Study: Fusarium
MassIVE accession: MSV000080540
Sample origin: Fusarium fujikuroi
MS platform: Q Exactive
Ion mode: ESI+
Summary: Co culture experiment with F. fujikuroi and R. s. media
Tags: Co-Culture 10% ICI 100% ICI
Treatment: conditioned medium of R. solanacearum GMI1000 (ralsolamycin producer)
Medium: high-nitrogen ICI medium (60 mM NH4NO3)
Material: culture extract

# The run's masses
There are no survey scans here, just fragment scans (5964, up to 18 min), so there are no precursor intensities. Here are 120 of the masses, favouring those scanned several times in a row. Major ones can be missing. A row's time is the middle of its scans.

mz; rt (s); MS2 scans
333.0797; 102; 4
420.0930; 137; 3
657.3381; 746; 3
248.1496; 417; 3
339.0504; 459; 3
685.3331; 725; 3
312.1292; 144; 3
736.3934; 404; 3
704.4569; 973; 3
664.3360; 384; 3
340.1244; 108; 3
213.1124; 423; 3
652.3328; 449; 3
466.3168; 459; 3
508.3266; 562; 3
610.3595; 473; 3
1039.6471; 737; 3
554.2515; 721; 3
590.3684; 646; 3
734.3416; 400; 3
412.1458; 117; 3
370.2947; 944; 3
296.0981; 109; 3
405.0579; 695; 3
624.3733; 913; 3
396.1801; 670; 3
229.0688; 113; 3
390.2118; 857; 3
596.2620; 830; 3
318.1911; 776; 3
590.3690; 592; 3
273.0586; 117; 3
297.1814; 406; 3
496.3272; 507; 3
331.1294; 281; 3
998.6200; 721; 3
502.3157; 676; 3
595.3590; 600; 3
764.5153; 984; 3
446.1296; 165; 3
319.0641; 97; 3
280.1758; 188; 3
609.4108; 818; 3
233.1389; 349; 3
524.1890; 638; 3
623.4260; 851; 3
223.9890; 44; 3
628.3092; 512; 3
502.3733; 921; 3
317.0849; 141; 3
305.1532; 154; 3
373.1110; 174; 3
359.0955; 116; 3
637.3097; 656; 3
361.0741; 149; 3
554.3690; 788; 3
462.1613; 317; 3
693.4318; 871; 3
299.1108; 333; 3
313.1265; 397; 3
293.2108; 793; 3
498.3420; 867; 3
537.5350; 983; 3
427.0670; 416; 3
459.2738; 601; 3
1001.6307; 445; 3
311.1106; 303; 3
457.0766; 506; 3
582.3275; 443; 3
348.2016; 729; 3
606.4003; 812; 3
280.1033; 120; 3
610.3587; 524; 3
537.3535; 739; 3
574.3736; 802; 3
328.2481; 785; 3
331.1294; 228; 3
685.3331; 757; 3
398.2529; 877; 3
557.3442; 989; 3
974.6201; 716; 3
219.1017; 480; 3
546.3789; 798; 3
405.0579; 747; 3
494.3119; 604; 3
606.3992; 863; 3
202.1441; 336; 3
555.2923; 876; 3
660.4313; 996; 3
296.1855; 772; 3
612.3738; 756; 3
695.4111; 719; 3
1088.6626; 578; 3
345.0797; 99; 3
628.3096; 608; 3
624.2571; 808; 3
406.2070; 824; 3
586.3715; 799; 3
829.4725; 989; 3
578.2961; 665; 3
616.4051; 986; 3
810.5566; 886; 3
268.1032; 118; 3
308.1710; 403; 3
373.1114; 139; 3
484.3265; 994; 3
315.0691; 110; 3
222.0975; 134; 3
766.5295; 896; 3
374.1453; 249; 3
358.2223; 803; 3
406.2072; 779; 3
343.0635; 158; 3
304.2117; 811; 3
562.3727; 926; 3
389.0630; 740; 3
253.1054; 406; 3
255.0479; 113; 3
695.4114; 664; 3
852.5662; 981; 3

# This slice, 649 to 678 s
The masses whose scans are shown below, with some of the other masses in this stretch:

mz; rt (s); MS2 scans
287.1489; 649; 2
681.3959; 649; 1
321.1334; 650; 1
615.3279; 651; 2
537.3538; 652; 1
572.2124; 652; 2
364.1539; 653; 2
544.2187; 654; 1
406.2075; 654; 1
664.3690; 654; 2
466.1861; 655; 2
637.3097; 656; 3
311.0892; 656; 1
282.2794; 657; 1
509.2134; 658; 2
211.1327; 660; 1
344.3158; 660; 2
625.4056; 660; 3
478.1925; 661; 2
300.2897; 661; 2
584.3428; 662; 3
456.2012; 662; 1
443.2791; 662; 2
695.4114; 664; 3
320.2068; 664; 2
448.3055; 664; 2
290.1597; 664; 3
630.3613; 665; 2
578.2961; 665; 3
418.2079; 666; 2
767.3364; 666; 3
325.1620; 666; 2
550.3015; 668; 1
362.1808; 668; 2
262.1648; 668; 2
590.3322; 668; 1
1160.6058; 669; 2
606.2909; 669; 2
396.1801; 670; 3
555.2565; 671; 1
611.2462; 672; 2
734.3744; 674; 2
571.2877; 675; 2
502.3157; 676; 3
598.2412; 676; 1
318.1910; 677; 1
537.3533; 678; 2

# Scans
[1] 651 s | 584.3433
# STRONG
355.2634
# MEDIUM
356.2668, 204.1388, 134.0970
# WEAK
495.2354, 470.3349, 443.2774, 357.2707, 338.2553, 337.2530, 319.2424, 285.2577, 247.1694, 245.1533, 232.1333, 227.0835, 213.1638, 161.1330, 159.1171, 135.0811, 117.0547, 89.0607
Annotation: Tentative composition C30H50NO10+. (p = 0.50).
Peaks: 355.2634 = C24H35O2+; 319.2424 = C24H31+; 232.1333 = C14H18NO2+; 204.1388 = C13H18NO+

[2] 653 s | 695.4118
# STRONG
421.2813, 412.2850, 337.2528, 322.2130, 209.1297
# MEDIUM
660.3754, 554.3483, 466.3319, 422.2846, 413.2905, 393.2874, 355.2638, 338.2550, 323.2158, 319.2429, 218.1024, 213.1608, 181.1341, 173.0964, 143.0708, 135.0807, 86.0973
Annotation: Tentative composition C36H59N2O11+. This ion alone may not settle the call. (p = 0.77).
Peaks: 660.3754 = C36H54NO10+ (loss of H2O + NH3); 554.3483 = C33H48NO6+; 466.3319 = C30H44NO3+; 421.2813 = C21H41O8+; 412.2850 = C26H38NO3+; 393.2874 = C20H41O7+; 355.2638 = C24H35O2+; 337.2528 = C24H33O+; 319.2429 = C24H31+; 218.1024 = C9H16NO5+; 213.1608 = C11H21N2O2+; 209.1297 = C11H17N2O2+; 181.1341 = C10H17N2O+; 173.0964 = C12H13O+; 135.0807 = C9H11O+; 86.0973 = C5H12N+

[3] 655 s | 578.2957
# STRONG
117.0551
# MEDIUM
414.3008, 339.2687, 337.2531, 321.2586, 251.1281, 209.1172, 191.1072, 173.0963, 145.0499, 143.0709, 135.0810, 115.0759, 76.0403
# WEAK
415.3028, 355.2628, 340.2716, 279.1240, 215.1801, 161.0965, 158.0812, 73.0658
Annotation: Formula candidates: C30H44NO10+ 0.74. Assuming C30H44NO10+: fragment formulas: 414.3008 C26H40NO3+, 339.2687 C24H35O+, 337.2531 C24H33O+, 321.2586 C24H33+, 279.1240 C15H19O5+, 251.1281 C14H19O4+, 215.1801 C16H23+, 209.1172 C12H17O3+, 191.1072 C12H15O2+, 173.0963 C12H13O+, 161.0965 C11H13O+, 158.0812 C7H12NO3+, 145.0499 C6H9O4+, 135.0810 C9H11O+, 117.0551 C5H9O3+, 115.0759 C6H11O2+, 73.0658 C4H9O+.

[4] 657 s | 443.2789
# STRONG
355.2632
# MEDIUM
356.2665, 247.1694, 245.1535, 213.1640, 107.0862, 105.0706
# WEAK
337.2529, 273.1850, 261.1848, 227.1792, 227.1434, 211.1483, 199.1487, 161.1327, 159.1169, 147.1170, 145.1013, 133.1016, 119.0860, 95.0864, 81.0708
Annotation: Tentative composition C27H39O5+. (p = 0.54).
Peaks: 355.2632 = C24H35O2+ (loss of C3H4O3); 337.2529 = C24H33O+ (loss of C3H6O4); 273.1850 = C18H25O2+ (loss of C9H14O3); 261.1848 = C17H25O2+ (loss of C10H14O3); 247.1694 = C16H23O2+ (loss of C11H16O3); 245.1535 = C16H21O2+ (loss of C11H18O3); 227.1792 = C17H23+; 227.1434 = C16H19O+; 213.1640 = C16H21+; 211.1483 = C16H19+; 199.1487 = C15H19+; 161.1327 = C12H17+; 159.1169 = C12H15+; 147.1170 = C11H15+; 145.1013 = C11H13+; 133.1016 = C10H13+; 119.0860 = C9H11+; 107.0862 = C8H11+; 105.0706 = C8H9+; 95.0864 = C7H11+; 81.0708 = C6H9+

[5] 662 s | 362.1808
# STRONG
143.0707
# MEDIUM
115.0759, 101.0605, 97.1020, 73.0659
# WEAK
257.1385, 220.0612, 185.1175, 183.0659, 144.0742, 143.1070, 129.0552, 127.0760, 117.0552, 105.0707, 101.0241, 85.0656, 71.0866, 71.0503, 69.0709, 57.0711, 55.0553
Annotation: C16H28NO8+; most likely C16H24O8 as [M+NH4]+. No structure assigned. (p = 0.94).
Peaks: 257.1385 = C13H21O5+ (loss of C3H7NO3); 185.1175 = C10H17O3+ (loss of C6H11NO5); 183.0659 = C9H11O4+ (loss of C7H17NO4); 143.1070 = C8H15O2+; 129.0552 = C6H9O3+; 127.0760 = C7H11O2+; 117.0552 = C5H9O3+; 115.0759 = C6H11O2+; 105.0707 = C8H9+; 101.0605 = C5H9O2+; 101.0241 = C4H5O3+; 97.1020 = C7H13+; 73.0659 = C4H9O+; 71.0866 = C5H11+; 71.0503 = C4H7O+; 69.0709 = C5H9+; 57.0711 = C4H9+; 55.0553 = C4H7+

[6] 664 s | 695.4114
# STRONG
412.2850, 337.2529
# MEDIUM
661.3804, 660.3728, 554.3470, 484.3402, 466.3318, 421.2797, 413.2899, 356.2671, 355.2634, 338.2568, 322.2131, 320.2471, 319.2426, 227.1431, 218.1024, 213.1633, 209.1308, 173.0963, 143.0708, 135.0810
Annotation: C36H59N2O11+; most likely C36H55NO11 as [M+NH4]+. No structure assigned. This scan alone may not settle the call. (p = 0.80).
Peaks: 554.3470 = C30H50O9+•; 484.3402 = C27H48O7+•; 466.3318 = C30H44NO3+; 421.2797 = C21H41O8+; 412.2850 = C26H38NO3+; 355.2634 = C24H35O2+; 337.2529 = C24H33O+; 319.2426 = C24H31+; 227.1431 = C16H19O+; 218.1024 = C9H16NO5+; 173.0963 = C12H13O+; 135.0810 = C9H11O+

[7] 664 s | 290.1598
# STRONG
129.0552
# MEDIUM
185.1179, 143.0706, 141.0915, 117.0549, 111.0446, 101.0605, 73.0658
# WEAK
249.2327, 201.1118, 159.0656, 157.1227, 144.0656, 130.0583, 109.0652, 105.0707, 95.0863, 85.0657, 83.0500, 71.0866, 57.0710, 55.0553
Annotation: C13H24NO6+; most likely C13H20O6 as [M+NH4]+. No structure assigned. (p = 0.84).
Peaks: 185.1179 = C10H17O3+ (loss of C3H7NO3); 159.0656 = C7H11O4+ (loss of C6H13NO2); 141.0915 = C8H13O2+ (loss of C5H11NO4); 129.0552 = C6H9O3+ (loss of C7H15NO3); 117.0549 = C5H9O3+ (loss of C8H15NO3); 111.0446 = C6H7O2+ (loss of C7H17NO4); 105.0707 = C8H9+; 101.0605 = C5H9O2+ (loss of C8H15NO4); 85.0657 = C5H9O+; 83.0500 = C5H7O+; 73.0658 = C4H9O+; 71.0866 = C5H11+; 57.0710 = C4H9+

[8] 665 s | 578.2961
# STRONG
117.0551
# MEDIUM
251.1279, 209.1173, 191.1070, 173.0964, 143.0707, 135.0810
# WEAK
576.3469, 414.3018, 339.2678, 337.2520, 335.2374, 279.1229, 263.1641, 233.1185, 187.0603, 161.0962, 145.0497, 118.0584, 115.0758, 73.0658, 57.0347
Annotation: Formula candidates: C30H44NO10+ 0.70. Assuming C30H44NO10+: assigned ions: 335.2374 C24H31O+, 251.1279 C14H19O4+, 209.1173 C12H17O3+, 191.1070 C12H15O2+, 173.0964 C12H13O+, 161.0962 C11H13O+, 145.0497 C6H9O4+, 135.0810 C9H11O+, 117.0551 C5H9O3+, 115.0758 C6H11O2+.

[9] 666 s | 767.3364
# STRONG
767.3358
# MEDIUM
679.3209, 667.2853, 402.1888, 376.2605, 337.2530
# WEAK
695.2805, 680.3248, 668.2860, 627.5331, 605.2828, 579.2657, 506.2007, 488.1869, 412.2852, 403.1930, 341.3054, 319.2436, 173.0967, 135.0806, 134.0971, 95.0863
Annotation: By mass alone: 134.0971 C9H12N+, 95.0863 C7H11+.

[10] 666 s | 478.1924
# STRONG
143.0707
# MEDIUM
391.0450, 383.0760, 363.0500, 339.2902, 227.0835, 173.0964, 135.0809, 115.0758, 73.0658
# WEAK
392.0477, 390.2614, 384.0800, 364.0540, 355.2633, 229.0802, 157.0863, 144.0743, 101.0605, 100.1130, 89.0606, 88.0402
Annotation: By mass alone: 135.0809 C9H11O+, 115.0758 C6H11O2+, 101.0605 C5H9O2+, 100.1130 C6H14N+, 89.0606 C4H9O2+, 88.0402 C3H6NO2+.

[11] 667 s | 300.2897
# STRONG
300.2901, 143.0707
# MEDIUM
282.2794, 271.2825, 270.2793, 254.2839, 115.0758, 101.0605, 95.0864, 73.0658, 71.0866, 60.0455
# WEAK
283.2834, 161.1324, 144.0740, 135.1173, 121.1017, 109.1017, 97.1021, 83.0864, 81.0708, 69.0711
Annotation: Ion formula C18H38NO2+; adduct and structure open. (p = 0.97).
Ranked candidates for C18H37NO2 [M+H]+: 3-dehydro-sphinganine, CCCCCCCCCCCCCCCC(=O)C(N)CO 0.08; 8-hydroxyoctadecanamide, CCCCCCCCCCC(O)CCCCCCC(N)=O 0.06; 10-hydroxyoctadecanamide, CCCCCCCCC(O)CCCCCCCCC(N)=O 0.04; none of these 0.82
Peaks: 300.2901 = C18H38NO2+ (precursor); 282.2794 = C18H36NO+ (loss of H2O); 270.2793 = C17H36NO+ (loss of CH2O); 161.1324 = C12H17+; 135.1173 = C10H15+; 121.1017 = C9H13+; 115.0758 = C6H11O2+ (loss of C12H27N); 109.1017 = C8H13+; 101.0605 = C5H9O2+ (loss of C13H29N); 97.1021 = C7H13+; 95.0864 = C7H11+; 83.0864 = C6H11+; 81.0708 = C6H9+; 73.0658 = C4H9O+; 71.0866 = C5H11+; 69.0711 = C5H9+; 60.0455 = C2H6NO+

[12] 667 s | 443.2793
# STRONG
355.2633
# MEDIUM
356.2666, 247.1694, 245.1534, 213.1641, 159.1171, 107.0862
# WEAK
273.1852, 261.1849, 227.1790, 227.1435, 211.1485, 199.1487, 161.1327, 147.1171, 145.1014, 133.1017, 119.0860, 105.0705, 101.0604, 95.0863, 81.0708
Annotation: Tentative composition C27H39O5+. (p = 0.54).
Ranked candidates for C27H42O7 [M+H-2H2O]+: CC(=O)C(=O)OC1CCC2(C)C(C1)CC(O)C1C2CC(O)C2(C)C(C(C)CCC(=O)O)CCC12 0.23; COC(=O)CCC(C)C1CCC2C3C(OC=O)CC4CC(O)CCC4(C)C3CC(OC=O)C12C 0.04; none of these 0.73
Peaks: 355.2633 = C24H35O2+ (loss of C3H4O3); 273.1852 = C18H25O2+ (loss of C9H14O3); 261.1849 = C17H25O2+ (loss of C10H14O3); 247.1694 = C16H23O2+ (loss of C11H16O3); 245.1534 = C16H21O2+ (loss of C11H18O3); 227.1435 = C16H19O+; 213.1641 = C16H21+; 211.1485 = C16H19+; 199.1487 = C15H19+; 161.1327 = C12H17+; 159.1171 = C12H15+; 147.1171 = C11H15+; 145.1014 = C11H13+; 133.1017 = C10H13+; 119.0860 = C9H11+; 107.0862 = C8H11+; 105.0705 = C8H9+; 101.0604 = C5H9O2+; 95.0863 = C7H11+; 81.0708 = C6H9+

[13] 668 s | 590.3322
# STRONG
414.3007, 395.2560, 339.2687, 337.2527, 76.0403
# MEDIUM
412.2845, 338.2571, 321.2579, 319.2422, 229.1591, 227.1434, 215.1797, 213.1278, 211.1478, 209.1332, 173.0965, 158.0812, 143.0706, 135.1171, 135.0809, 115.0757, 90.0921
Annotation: Mass differences fit C6H8O6 to 414.3007. Formula candidates: C32H48NO9+ 0.67. Assuming C32H48NO9+: fragment formulas: 414.3007 C26H40NO3+, 412.2845 C26H38NO3+, 339.2687 C24H35O+, 337.2527 C24H33O+, 321.2579 C24H33+, 319.2422 C24H31+, 229.1591 C16H21O+, 227.1434 C16H19O+, 215.1797 C16H23+, 213.1278 C15H17O+, 209.1332 C16H17+, 173.0965 C12H13O+, 158.0812 C7H12NO3+, 135.1171 C10H15+, 135.0809 C9H11O+, 115.0757 C6H11O2+.

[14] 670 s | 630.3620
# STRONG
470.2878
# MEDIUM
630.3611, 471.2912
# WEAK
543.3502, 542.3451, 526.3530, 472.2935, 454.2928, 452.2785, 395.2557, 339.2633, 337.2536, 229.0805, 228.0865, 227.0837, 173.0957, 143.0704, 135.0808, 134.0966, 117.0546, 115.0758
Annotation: C33H53NNaO9+; most likely C33H53NO9 as [M+Na]+. No structure assigned. This ion alone may not settle the call. (p = 0.77).
Peaks: 630.3611 = C33H53NNaO9+ (precursor); 470.2878 = C26H41NNaO5+ (loss of C7H12O4); 115.0758 = C6H11O2+

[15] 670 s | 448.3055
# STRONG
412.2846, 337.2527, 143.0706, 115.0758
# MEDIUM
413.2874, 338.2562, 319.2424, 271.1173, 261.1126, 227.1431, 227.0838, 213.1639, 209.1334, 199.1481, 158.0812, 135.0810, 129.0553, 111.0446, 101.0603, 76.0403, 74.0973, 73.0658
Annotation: Tentatively glycocholic acid, CC(CCC(=O)NCC(=O)O)C1CCC2C3C(O)CC4CC(O)CCC4(C)C3CC(O)C12C or a related isomer (C26H43NO6, [M+H-H2O]+). (p = 0.65).
Peaks: 412.2846 = C26H38NO3+ (loss of 2 H2O); 337.2527 = C24H33O+; 319.2424 = C24H31+; 261.1126 = C15H17O4+ (loss of C11H25NO); 227.1431 = C16H19O+; 213.1639 = C16H21+; 209.1334 = C16H17+; 199.1481 = C15H19+; 158.0812 = C7H12NO3+; 135.0810 = C9H11O+; 129.0553 = C6H9O3+; 115.0758 = C6H11O2+; 111.0446 = C6H7O2+; 101.0603 = C5H9O2+; 76.0403 = C2H6NO2+; 74.0973 = C4H12N+; 73.0658 = C4H9O+

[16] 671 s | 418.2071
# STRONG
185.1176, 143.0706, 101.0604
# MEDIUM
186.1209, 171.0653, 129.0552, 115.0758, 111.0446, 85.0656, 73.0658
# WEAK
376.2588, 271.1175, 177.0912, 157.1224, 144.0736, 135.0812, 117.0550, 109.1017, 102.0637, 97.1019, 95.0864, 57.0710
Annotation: Formula candidates: C19H32NO9+ 0.82. The first would be C19H28O9 as [M+NH4]+. Assuming C19H32NO9+: peaks explained: 271.1175 C13H19O6+, 185.1176 C10H17O3+, 177.0912 C11H13O2+, 171.0653 C8H11O4+, 157.1224 C9H17O2+, 129.0552 C6H9O3+, 115.0758 C6H11O2+, 111.0446 C6H7O2+, 101.0604 C5H9O2+, 97.1019 C7H13+, 85.0656 C5H9O+, 73.0658 C4H9O+, 57.0710 C4H9+.

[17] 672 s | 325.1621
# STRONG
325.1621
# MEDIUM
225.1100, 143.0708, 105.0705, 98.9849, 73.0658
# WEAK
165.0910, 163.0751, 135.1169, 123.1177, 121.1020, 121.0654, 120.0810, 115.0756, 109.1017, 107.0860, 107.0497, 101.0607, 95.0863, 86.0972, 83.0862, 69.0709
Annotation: By mass alone: 135.1169 C10H15+, 123.1177 C9H15+, 121.1020 C9H13+, 121.0654 C8H9O+, 120.0810 C8H10N+, 115.0756 C6H11O2+, 109.1017 C8H13+, 107.0860 C8H11+, 107.0497 C7H7O+, 105.0705 C8H9+, 101.0607 C5H9O2+, 95.0863 C7H11+, 86.0972 C5H12N+, 83.0862 C6H11+.

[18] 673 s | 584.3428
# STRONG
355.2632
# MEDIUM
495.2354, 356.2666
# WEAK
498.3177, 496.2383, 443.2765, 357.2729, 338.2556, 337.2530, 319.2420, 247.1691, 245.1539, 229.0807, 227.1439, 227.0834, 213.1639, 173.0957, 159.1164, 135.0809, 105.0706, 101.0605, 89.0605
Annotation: Tentative composition C30H50NO10+. (p = 0.50).
Peaks: 355.2632 = C24H35O2+; 319.2420 = C24H31+; 245.1539 = C16H21O2+

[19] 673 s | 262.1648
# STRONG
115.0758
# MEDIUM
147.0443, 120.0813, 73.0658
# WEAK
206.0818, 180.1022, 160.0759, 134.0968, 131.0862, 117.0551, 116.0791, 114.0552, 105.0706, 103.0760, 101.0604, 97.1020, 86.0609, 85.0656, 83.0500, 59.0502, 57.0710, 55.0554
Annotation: C12H24NO5+; most likely C12H20O5 as [M+NH4]+. No structure assigned. (p = 0.84).
Peaks: 180.1022 = C10H14NO2+; 117.0551 = C5H9O3+ (loss of C7H15NO2); 115.0758 = C6H11O2+ (loss of C6H13NO3); 101.0604 = C5H9O2+ (loss of C7H15NO3); 73.0658 = C4H9O+ (loss of C8H15NO4); 59.0502 = C3H7O+

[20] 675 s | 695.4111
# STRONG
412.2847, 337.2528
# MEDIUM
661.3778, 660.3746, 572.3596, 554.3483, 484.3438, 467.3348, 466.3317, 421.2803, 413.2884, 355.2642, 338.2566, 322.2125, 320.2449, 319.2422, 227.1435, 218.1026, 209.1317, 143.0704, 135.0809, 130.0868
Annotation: C36H59N2O11+; most likely C36H55NO11 as [M+NH4]+. No structure assigned. (p = 0.86). Likely class: Steroids and steroid derivatives.
Peaks: 660.3746 = C36H54NO10+ (loss of H2O + NH3); 572.3596 = C33H50NO7+ (loss of C3H9NO4); 554.3483 = C33H48NO6+; 484.3438 = C30H46NO4+; 466.3317 = C30H44NO3+; 421.2803 = C21H41O8+; 412.2847 = C26H38NO3+; 355.2642 = C24H35O2+; 337.2528 = C24H33O+; 319.2422 = C24H31+; 227.1435 = C16H19O+; 218.1026 = C9H16NO5+; 135.0809 = C9H11O+; 130.0868 = C6H12NO2+

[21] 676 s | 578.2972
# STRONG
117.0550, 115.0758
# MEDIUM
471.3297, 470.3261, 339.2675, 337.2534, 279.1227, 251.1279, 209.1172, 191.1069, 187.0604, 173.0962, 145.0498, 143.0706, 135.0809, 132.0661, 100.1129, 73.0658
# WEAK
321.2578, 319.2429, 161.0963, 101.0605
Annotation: By mass alone: 135.0809 C9H11O+, 132.0661 C5H10NO3+, 117.0550 C5H9O3+, 115.0758 C6H11O2+, 101.0605 C5H9O2+, 100.1129 C6H14N+. Formula candidates: C30H44NO10+ 0.25.

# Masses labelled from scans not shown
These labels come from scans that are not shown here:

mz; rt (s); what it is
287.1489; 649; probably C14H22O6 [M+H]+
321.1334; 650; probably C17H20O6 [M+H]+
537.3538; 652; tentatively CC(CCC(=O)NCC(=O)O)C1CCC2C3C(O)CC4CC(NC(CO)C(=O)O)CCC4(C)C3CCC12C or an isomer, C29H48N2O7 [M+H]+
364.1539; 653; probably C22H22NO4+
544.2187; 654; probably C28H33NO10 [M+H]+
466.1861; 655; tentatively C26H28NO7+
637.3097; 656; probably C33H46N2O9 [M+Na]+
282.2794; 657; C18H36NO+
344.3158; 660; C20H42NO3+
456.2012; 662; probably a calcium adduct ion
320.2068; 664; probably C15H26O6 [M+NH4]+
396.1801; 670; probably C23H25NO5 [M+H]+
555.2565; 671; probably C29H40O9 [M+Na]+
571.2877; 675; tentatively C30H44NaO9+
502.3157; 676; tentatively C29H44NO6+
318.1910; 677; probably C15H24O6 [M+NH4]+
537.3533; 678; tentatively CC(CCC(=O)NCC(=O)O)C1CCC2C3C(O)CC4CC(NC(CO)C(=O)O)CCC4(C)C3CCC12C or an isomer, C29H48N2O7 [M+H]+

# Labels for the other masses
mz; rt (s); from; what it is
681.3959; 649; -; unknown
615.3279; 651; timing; probably [M+H]+ of the molecule that gives 637.3097 (C33H46N2O9)
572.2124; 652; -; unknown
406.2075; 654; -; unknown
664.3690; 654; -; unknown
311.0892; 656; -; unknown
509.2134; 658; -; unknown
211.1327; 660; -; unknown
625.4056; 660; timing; probably [M+NH4]+ of the molecule that gives 630.3613 (C33H53NO9)
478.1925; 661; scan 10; unknown
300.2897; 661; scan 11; C18H38NO2+
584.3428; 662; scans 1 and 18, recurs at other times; tentatively C30H50NO10+ (perhaps background, or a peak's tail)
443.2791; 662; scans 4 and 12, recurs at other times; tentatively C27H39O5+ (perhaps background, or a peak's tail)
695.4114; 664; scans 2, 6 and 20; probably C36H55NO11 [M+NH4]+
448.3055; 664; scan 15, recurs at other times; tentatively glycocholic acid or an isomer, C26H43NO6 [M+H-H2O]+ (perhaps background, or a peak's tail)
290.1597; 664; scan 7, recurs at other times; probably C13H20O6 [M+NH4]+ (perhaps background, or a peak's tail)
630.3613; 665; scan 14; probably C33H53NO9 [M+Na]+
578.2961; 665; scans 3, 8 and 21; unknown
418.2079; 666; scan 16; unknown
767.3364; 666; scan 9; unknown
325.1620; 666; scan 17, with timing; probably [M+Na]+ of the molecule that gives 320.2068 (C15H26O6)
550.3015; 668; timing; probably [M+NH4]+ of the molecule that gives 555.2565 (C29H40O9)
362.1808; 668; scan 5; probably C16H24O8 [M+NH4]+
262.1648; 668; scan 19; probably C12H20O5 [M+NH4]+
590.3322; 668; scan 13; unknown
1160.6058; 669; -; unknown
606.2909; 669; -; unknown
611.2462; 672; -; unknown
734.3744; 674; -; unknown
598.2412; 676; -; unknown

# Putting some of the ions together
- At 656 s, 2 masses probably come from one molecule, C33H46N2O9: 637.3097 [M+Na]+ and 615.3279 [M+H]+.
- At 664 s, 2 masses probably come from one molecule, C15H26O6: 320.2068 [M+NH4]+ and 325.1620 [M+Na]+.
- At 665 s, 2 masses probably come from one molecule, C33H53NO9: 630.3613 [M+Na]+ and 625.4056 [M+NH4]+.
- At 671 s, 2 masses probably come from one molecule, C29H40O9: 555.2565 [M+Na]+ and 550.3015 [M+NH4]+.